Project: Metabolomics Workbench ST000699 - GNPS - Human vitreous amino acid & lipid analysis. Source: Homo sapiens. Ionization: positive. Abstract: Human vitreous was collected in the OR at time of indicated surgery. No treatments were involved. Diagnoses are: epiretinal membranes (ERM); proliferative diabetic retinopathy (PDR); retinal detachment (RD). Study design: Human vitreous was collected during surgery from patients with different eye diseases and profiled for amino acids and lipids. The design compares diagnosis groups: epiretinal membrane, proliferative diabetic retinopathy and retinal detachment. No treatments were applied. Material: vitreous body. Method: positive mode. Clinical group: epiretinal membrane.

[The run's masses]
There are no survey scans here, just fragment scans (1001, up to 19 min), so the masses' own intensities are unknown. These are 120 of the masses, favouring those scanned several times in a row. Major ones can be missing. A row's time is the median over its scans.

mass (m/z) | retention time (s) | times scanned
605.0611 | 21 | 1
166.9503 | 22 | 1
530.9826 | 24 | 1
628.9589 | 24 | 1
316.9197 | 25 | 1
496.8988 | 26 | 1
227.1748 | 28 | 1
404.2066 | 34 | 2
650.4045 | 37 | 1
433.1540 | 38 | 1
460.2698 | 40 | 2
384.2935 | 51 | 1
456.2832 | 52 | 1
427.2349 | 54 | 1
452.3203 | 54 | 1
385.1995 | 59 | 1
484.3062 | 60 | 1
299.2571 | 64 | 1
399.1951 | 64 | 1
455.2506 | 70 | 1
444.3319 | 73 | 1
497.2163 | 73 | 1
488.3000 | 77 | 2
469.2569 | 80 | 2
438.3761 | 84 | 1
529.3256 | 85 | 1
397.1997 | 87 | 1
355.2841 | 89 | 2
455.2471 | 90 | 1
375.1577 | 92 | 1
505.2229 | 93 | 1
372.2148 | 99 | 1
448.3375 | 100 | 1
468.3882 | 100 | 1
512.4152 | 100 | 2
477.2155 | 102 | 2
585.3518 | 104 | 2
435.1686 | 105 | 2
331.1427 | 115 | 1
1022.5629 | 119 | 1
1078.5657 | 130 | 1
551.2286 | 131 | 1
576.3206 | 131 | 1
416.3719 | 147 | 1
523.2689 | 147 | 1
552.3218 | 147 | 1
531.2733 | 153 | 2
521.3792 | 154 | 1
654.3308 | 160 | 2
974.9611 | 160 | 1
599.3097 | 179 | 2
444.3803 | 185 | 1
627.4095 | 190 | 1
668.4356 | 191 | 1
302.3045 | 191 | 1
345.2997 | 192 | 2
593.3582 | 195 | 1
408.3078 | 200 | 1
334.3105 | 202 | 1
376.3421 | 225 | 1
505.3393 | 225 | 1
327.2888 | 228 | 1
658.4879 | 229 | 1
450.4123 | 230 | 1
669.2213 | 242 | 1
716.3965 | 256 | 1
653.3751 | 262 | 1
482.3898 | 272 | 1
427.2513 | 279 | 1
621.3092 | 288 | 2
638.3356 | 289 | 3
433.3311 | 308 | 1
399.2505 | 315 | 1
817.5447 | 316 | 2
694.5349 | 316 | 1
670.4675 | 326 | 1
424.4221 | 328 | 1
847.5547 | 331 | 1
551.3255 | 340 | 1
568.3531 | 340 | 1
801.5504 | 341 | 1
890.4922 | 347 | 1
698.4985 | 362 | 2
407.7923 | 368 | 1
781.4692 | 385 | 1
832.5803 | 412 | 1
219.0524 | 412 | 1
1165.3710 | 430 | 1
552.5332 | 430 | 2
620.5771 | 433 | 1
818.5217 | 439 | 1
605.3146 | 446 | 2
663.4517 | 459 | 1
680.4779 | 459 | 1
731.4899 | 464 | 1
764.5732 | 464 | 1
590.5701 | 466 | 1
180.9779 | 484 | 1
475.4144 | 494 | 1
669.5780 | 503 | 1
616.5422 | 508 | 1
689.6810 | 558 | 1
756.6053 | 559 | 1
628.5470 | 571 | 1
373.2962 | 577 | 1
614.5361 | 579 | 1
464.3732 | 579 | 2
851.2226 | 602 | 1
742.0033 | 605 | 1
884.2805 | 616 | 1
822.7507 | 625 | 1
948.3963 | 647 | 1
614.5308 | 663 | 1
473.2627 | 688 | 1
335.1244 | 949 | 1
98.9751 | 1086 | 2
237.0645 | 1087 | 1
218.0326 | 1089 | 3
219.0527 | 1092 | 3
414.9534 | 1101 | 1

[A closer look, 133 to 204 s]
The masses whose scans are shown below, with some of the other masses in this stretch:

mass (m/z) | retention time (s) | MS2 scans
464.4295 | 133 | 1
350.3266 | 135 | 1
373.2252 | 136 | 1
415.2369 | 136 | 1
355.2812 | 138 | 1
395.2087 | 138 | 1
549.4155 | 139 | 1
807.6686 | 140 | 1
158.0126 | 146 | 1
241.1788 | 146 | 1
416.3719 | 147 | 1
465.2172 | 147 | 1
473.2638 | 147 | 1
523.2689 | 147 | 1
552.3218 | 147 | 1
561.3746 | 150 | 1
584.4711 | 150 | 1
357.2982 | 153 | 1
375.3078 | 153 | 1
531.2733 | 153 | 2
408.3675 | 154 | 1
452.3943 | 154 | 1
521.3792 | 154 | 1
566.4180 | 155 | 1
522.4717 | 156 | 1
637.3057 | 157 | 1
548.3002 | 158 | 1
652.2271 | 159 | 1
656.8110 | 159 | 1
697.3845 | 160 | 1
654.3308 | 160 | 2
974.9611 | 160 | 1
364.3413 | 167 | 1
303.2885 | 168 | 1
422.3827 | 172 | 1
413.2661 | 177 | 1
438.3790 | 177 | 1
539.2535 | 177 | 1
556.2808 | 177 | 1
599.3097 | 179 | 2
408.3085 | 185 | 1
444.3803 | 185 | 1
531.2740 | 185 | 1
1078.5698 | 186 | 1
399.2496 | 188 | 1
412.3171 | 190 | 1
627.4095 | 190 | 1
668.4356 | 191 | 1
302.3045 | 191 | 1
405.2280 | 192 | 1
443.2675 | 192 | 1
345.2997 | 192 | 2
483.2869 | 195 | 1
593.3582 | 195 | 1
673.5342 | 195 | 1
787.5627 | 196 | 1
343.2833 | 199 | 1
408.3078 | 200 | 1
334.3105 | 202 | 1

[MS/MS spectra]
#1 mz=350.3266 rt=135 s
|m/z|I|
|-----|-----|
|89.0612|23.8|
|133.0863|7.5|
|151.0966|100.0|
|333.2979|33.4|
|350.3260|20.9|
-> Tentatively 2-[2-(2-tridecoxyethoxy)ethoxy]ethanol, CCCCCCCCCCCCCOCCOCCOCCO or a related isomer (C19H40O4, [M+NH4]+). Class: Organooxygen compounds.
Peak formulas, by exact mass:
- 151.0966: C6H15O4+
- 333.2979: C19H41O4+
- 350.3260: C19H44NO4+ precursor

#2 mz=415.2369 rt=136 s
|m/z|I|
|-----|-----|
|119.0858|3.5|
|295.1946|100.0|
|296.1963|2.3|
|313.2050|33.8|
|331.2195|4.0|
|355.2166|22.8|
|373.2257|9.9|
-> Losses from the precursor: C2H4O2 to 355.2166. Tentative formulas, best first: C18H41O6P2+ 0.22. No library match.

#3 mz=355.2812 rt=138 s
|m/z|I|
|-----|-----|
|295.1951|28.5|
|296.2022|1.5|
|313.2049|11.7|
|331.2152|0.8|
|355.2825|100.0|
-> Appears at about the same time as scan 1, and the two masses fit one molecule, C19H40O4, as [M+NH4]+ there and [M+Na]+ here. So this ion is probably C19H40NaO4+.

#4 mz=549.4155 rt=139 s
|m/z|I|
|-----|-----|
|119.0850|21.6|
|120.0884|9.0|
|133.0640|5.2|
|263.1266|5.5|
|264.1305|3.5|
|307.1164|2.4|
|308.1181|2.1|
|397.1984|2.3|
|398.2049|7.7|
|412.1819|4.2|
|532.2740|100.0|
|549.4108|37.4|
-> Best ion formula, uncertain: C31H58NaO6+. Much of the strong signal is not assigned to this ion.

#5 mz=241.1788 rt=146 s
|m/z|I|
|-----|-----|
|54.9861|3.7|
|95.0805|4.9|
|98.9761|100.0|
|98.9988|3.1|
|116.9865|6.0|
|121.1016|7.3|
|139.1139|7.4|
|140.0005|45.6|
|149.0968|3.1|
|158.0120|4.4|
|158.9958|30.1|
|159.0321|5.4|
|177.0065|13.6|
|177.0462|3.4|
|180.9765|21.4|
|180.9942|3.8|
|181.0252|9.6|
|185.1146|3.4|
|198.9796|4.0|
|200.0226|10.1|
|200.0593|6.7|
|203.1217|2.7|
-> Best ion formula, uncertain: C14H25O3+. Possibly formed in the source. Much of the strong signal is not assigned to this ion.

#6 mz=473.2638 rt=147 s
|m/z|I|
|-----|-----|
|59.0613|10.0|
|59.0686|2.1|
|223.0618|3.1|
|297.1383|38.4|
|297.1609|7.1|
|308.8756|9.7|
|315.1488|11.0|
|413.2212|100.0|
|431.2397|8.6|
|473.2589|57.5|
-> Low-mass fragments fit 59.0613 C2H7N2+. Tentative formulas, best first: C26H37N2O6+ 0.16. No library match.

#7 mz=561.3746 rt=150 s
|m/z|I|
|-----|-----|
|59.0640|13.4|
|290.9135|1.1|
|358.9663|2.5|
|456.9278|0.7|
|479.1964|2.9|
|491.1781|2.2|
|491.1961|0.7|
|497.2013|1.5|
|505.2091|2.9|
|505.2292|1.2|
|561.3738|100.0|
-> Best ion formula, uncertain: C28H58KO8+. Another ion of the same compound would help confirm this.

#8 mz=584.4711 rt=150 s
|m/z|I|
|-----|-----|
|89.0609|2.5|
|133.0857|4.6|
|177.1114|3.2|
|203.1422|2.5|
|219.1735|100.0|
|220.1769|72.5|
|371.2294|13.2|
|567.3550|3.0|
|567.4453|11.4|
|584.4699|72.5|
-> Likely formula C30H62O9 ([M+NH4]+, ion C30H66NO9+). A better scan would help confirm this.
Peak formulas, by exact mass:
- 133.0857: C6H13O3+
- 219.1735: C15H23O+
- 371.2294: C16H35O9+
- 567.4453: C30H63O9+
- 584.4699: C30H66NO9+ precursor
Structure candidates for C30H62O9 [M+NH4]+, most likely first:
- CCCCCCCCCCCCCCOCCOCCOCCOCCOCCOCCOCCOCCO 31%
- CCCCCCCCCCCCC(C)OCCOCCOCCOCCOCCOCCOCCOCCO (in silico) 3%
- none of these 66%

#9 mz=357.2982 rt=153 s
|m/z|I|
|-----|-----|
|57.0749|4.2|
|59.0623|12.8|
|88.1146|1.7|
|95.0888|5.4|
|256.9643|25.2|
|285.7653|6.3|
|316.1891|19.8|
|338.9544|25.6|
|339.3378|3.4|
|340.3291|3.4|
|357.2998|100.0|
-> Best ion formula, uncertain: C21H41O4+. Another ion of the same compound would help confirm this.

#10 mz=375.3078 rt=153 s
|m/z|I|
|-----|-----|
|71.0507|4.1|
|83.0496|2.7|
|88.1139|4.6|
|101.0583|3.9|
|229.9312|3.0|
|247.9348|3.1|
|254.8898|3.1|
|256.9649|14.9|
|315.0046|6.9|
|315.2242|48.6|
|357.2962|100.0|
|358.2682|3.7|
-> Ion formula C21H43O5+; adduct and structure open. A better scan would help confirm this.

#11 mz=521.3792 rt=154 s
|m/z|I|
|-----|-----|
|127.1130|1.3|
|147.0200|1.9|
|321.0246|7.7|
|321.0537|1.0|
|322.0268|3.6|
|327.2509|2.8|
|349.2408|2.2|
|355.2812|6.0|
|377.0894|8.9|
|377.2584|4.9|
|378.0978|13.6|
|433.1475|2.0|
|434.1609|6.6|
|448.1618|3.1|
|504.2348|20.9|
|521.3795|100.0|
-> Ion formula C29H54NaO6+; adduct and structure open. Another ion of the same compound would help confirm this.

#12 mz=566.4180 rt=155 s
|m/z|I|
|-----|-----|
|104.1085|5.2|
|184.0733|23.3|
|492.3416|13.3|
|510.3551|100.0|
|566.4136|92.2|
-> Losses from the precursor: C4H8 to 510.3551. Tentative formulas, best first: C29H61NO7P+ 0.52. The first would be C29H60NO7P as [M+H]+. Assuming C29H61NO7P+: fragments: 510.3551 C25H53NO7P+, 492.3416 C25H51NO6P+, 184.0733 C5H15NO4P+, 104.1085 C5H14NO+. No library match.

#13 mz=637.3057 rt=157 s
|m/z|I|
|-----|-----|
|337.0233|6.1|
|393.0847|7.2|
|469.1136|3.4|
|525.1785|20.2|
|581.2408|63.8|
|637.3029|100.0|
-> Best ion formula, uncertain: C33H51O8P2+. Another ion of the same compound would help confirm this.
Peak formulas, by exact mass:
- 393.0847: C15H23O8P2+
- 525.1785: C25H35O8P2+
- 581.2408: C29H43O8P2+
- 637.3029: C33H51O8P2+ precursor

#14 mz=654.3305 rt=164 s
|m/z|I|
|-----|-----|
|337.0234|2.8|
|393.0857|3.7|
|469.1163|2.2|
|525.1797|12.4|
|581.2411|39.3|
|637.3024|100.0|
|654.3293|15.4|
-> [M+NH4]+ of C33H50O8P2; best candidate, uncertain: CC(C)(C)c1ccc(OP2(=O)OCC3(CO2)COP(=O)(Oc2ccc(C(C)(C)C)cc2C(C)(C)C)OC3)c(C(C)(C)C)c1.
Peak formulas, by exact mass:
- 525.1797: C25H35O8P2+
- 581.2411: C29H43O8P2+
- 637.3024: C33H51O8P2+
- 654.3293: C33H54NO8P2+ precursor
Structure candidates for C33H50O8P2 [M+NH4]+, most likely first:
- CC(C)(C)c1ccc(OP2(=O)OCC3(CO2)COP(=O)(Oc2ccc(C(C)(C)C)cc2C(C)(C)C)OC3)c(C(C)(C)C)c1 63%
- none of these 37%

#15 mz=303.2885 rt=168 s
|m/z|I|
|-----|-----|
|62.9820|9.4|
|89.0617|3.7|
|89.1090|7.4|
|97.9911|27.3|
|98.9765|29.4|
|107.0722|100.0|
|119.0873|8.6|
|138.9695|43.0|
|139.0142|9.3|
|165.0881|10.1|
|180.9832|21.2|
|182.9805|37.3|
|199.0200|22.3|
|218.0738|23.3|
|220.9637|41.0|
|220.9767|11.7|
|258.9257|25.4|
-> Best ion formula, uncertain: C18H39O3+. Another ion of the same compound would help confirm this. Much of the strong signal is not assigned to this ion.

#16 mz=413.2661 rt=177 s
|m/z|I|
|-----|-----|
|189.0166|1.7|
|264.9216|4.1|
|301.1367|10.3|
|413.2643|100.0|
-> Best ion formula, uncertain: C24H38NaO4+.

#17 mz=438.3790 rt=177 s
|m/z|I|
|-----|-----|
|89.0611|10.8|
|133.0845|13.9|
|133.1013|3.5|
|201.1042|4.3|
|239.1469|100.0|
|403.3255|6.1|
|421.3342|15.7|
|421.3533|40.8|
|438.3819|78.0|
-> Best ion formula, uncertain: C23H52NO6+. The call may need more than this one scan.

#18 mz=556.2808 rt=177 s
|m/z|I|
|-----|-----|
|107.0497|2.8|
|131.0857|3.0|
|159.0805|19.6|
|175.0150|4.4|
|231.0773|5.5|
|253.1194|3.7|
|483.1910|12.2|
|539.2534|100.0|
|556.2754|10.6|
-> Losses from the precursor: NH3 to 539.2534. Tentative formulas, best first: C30H39FN3O6+ 0.15; C33H38N3O5+ 0.11. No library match.

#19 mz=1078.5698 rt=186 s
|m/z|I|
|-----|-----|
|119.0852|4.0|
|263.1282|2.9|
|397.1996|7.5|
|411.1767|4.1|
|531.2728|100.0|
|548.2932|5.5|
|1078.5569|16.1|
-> Best ion formula, uncertain: C66H80NO12+. Another ion of the same compound would help confirm this. Much of the strong signal is not assigned to this ion.

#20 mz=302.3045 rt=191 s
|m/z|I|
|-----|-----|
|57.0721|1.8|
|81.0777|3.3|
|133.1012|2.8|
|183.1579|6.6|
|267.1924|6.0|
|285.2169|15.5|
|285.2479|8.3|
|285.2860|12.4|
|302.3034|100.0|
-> Best ion formula, uncertain: C18H40NO2+.

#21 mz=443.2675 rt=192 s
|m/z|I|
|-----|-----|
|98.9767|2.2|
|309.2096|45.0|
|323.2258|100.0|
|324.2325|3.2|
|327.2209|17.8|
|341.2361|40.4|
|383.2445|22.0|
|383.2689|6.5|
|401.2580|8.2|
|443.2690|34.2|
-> Tentative formulas, best first: C21H39N4O4S+ 0.10. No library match.

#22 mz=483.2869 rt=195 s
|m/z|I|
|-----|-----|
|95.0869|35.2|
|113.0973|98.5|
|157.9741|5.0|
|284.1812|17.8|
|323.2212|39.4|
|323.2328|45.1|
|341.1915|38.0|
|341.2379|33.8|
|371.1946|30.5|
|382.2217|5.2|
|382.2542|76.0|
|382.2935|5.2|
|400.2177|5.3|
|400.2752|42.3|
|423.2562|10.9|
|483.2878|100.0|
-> Low-mass fragments fit 113.0973 C7H13O+, 95.0869 C7H11+. Tentative formulas, best first: C25H43N2O5S+ 0.14. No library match.

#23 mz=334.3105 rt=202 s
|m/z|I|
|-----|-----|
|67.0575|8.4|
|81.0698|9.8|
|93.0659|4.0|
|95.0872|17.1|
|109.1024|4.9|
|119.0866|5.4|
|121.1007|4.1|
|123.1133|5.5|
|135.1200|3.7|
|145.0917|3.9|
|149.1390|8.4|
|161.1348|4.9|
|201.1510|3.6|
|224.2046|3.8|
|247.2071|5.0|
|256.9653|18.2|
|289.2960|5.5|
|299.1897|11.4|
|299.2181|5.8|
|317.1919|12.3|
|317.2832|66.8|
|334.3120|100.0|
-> Best ion formula, uncertain: C22H40NO+.
Peak formulas, by exact mass:
- 81.0698: C6H9+
- 109.1024: C8H13+
- 119.0866: C9H11+
- 121.1007: C9H13+
- 247.2071: C17H27O+
- 317.2832: C22H37O+
- 334.3120: C22H40NO+ precursor

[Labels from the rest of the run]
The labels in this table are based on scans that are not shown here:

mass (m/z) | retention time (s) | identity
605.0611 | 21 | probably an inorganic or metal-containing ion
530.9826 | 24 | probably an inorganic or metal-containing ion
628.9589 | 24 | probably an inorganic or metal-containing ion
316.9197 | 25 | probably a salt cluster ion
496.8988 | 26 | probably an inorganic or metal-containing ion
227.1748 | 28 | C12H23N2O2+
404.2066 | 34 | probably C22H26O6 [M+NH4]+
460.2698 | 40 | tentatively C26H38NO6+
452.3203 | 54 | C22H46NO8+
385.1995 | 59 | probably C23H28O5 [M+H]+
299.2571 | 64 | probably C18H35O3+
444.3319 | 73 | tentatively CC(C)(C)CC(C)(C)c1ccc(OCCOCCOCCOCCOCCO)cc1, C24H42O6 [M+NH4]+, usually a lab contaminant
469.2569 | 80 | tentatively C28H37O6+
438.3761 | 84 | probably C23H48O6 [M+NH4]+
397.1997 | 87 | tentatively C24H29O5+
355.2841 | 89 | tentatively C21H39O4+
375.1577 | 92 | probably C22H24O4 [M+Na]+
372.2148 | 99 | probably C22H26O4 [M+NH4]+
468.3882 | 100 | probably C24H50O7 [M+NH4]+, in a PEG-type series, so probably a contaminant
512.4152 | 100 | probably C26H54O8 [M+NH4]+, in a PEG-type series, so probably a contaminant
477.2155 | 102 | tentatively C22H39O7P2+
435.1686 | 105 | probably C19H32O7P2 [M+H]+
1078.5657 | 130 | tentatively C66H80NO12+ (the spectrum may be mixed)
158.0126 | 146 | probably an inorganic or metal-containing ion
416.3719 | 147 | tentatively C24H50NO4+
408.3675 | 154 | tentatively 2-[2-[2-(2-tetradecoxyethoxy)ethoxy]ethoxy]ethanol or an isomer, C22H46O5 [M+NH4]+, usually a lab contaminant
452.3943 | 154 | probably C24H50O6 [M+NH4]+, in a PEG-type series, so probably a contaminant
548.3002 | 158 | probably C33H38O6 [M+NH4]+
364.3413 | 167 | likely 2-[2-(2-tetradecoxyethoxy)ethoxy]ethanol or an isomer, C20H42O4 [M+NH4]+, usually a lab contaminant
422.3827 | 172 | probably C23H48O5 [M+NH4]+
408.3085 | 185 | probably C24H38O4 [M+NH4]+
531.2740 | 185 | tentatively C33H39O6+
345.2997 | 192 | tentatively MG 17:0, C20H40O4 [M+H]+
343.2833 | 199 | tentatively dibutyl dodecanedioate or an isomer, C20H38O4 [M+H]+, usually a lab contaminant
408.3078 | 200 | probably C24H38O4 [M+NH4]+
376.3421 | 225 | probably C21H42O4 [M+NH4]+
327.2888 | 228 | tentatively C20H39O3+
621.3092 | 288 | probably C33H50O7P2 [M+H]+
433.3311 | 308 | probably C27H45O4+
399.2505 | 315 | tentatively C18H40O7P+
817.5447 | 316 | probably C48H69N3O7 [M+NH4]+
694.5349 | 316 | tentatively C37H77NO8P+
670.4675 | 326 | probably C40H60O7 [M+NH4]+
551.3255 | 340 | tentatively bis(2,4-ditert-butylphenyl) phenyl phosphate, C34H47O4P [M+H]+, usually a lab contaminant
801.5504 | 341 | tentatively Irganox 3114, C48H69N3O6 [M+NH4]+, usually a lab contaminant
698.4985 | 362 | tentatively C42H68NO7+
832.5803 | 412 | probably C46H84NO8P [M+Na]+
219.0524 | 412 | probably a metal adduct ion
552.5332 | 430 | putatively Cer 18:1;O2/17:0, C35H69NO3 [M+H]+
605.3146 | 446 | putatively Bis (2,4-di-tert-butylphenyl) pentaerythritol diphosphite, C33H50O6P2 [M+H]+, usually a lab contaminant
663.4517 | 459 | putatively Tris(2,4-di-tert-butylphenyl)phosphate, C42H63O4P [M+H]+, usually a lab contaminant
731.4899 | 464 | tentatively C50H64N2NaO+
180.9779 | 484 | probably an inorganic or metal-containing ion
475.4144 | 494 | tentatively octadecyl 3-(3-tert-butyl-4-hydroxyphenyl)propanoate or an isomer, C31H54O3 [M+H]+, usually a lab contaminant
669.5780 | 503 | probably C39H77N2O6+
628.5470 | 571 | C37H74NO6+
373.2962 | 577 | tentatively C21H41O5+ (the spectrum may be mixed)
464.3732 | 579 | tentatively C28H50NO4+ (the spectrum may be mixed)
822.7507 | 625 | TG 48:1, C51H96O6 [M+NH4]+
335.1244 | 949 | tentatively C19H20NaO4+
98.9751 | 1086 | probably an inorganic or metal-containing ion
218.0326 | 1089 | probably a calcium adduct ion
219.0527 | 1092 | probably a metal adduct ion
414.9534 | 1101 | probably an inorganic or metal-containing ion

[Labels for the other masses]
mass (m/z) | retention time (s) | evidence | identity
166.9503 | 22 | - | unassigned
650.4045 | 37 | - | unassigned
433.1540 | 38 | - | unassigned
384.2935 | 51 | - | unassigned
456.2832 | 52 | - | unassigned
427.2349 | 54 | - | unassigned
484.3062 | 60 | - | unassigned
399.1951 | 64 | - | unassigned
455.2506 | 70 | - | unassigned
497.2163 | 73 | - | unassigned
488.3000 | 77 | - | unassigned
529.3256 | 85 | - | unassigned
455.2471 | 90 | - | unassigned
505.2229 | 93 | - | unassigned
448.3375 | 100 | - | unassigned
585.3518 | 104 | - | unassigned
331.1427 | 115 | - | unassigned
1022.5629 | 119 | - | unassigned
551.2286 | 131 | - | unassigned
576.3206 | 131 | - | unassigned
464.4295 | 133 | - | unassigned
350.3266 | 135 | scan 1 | tentatively 2-[2-(2-tridecoxyethoxy)ethoxy]ethanol or an isomer, C19H40O4 [M+NH4]+, usually a lab contaminant
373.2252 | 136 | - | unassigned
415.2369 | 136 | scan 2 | unassigned
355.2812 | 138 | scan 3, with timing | probably [M+Na]+ of the molecule that gives 350.3266 (tentatively 2-[2-(2-tridecoxyethoxy)ethoxy]ethanol or an isomer), usually a lab contaminant
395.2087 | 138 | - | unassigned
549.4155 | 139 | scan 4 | tentatively C31H58NaO6+ (the spectrum may be mixed)
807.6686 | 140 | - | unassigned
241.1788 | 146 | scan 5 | tentatively C14H25O3+ (the spectrum may be mixed)
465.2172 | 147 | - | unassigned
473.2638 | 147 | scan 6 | unassigned
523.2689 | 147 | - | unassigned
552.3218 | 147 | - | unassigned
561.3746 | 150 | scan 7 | tentatively C28H58KO8+
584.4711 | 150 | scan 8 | probably C30H62O9 [M+NH4]+, in a PEG-type series, so probably a contaminant
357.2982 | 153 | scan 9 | tentatively C21H41O4+
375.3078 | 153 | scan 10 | probably C21H43O5+
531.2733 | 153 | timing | probably [M+H]+ of the molecule that gives 548.3002 (C33H38O6)
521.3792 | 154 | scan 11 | probably C29H54NaO6+
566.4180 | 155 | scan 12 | unassigned
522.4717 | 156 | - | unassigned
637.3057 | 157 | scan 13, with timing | probably [M+H]+ of the molecule that gives 654.3308 (C33H50O8P2), usually a lab contaminant
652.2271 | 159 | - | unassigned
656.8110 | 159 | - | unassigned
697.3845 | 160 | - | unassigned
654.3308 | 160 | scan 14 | tentatively CC(C)(C)c1ccc(OP2(=O)OCC3(CO2)COP(=O)(Oc2ccc(C(C)(C)C)cc2C(C)(C)C)OC3)c(C(C)(C)C)c1, C33H50O8P2 [M+NH4]+, usually a lab contaminant
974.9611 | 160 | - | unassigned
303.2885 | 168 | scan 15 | tentatively C18H39O3+ (the spectrum may be mixed)
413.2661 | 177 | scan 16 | tentatively C24H38NaO4+
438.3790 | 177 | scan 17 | tentatively C23H52NO6+
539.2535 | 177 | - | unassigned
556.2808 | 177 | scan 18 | unassigned
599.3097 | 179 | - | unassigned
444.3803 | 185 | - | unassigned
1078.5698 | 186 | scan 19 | tentatively C66H80NO12+ (the spectrum may be mixed)
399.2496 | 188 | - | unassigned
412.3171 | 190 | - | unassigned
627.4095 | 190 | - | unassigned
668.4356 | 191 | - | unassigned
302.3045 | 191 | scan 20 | tentatively C18H40NO2+
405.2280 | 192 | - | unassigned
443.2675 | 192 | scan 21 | unassigned
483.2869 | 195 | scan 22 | unassigned
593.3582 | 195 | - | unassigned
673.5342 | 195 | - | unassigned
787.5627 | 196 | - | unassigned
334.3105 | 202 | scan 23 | tentatively C22H40NO+
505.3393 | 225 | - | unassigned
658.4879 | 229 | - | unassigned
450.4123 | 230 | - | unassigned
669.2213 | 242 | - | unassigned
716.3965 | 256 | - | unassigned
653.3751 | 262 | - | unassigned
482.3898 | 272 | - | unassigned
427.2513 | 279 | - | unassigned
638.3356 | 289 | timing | probably [M+NH4]+ of the molecule that gives 621.3092 (C33H50O7P2)
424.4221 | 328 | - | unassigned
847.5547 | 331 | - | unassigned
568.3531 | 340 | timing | probably [M+NH4]+ of the molecule that gives 551.3255 (tentatively bis(2,4-ditert-butylphenyl) phenyl phosphate), usually a lab contaminant
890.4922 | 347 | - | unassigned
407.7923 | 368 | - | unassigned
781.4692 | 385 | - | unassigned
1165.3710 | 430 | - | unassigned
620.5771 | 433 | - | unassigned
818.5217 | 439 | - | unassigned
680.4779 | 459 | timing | probably [M+NH4]+ of the molecule that gives 663.4517 (putatively Tris(2,4-di-tert-butylphenyl)phosphate), usually a lab contaminant
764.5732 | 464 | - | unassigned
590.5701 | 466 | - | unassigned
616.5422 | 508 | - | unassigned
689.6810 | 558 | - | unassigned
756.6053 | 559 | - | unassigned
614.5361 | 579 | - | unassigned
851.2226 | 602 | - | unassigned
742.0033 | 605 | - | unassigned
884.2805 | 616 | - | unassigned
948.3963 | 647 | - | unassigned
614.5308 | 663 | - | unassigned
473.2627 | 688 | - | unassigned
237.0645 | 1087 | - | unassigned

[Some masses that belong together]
- At 135 s, 2 masses probably come from one molecule, tentatively 2-[2-(2-tridecoxyethoxy)ethoxy]ethanol or an isomer (C19H40O4), usually a lab contaminant: 350.3266 [M+NH4]+ and 355.2812 [M+Na]+.
- At 158 s, 2 masses probably come from one molecule, C33H38O6: 548.3002 [M+NH4]+ and 531.2733 [M+H]+.
- At 160 s, 2 masses probably come from one molecule, tentatively CC(C)(C)c1ccc(OP2(=O)OCC3(CO2)COP(=O)(Oc2ccc(C(C)(C)C)cc2C(C)(C)C)OC3)c(C(C)(C)C)c1 (C33H50O8P2), usually a lab contaminant: 654.3308 [M+NH4]+ and 637.3057 [M+H]+.
- At 288 s, 2 masses probably come from one molecule, C33H50O7P2: 621.3092 [M+H]+ and 638.3356 [M+NH4]+.
- At 340 s, 2 masses probably come from one molecule, tentatively bis(2,4-ditert-butylphenyl) phenyl phosphate (C34H47O4P), usually a lab contaminant: 551.3255 [M+H]+ and 568.3531 [M+NH4]+.
- At 459 s, 2 masses probably come from one molecule, putatively Tris(2,4-di-tert-butylphenyl)phosphate (C42H63O4P), usually a lab contaminant: 663.4517 [M+H]+ and 680.4779 [M+NH4]+.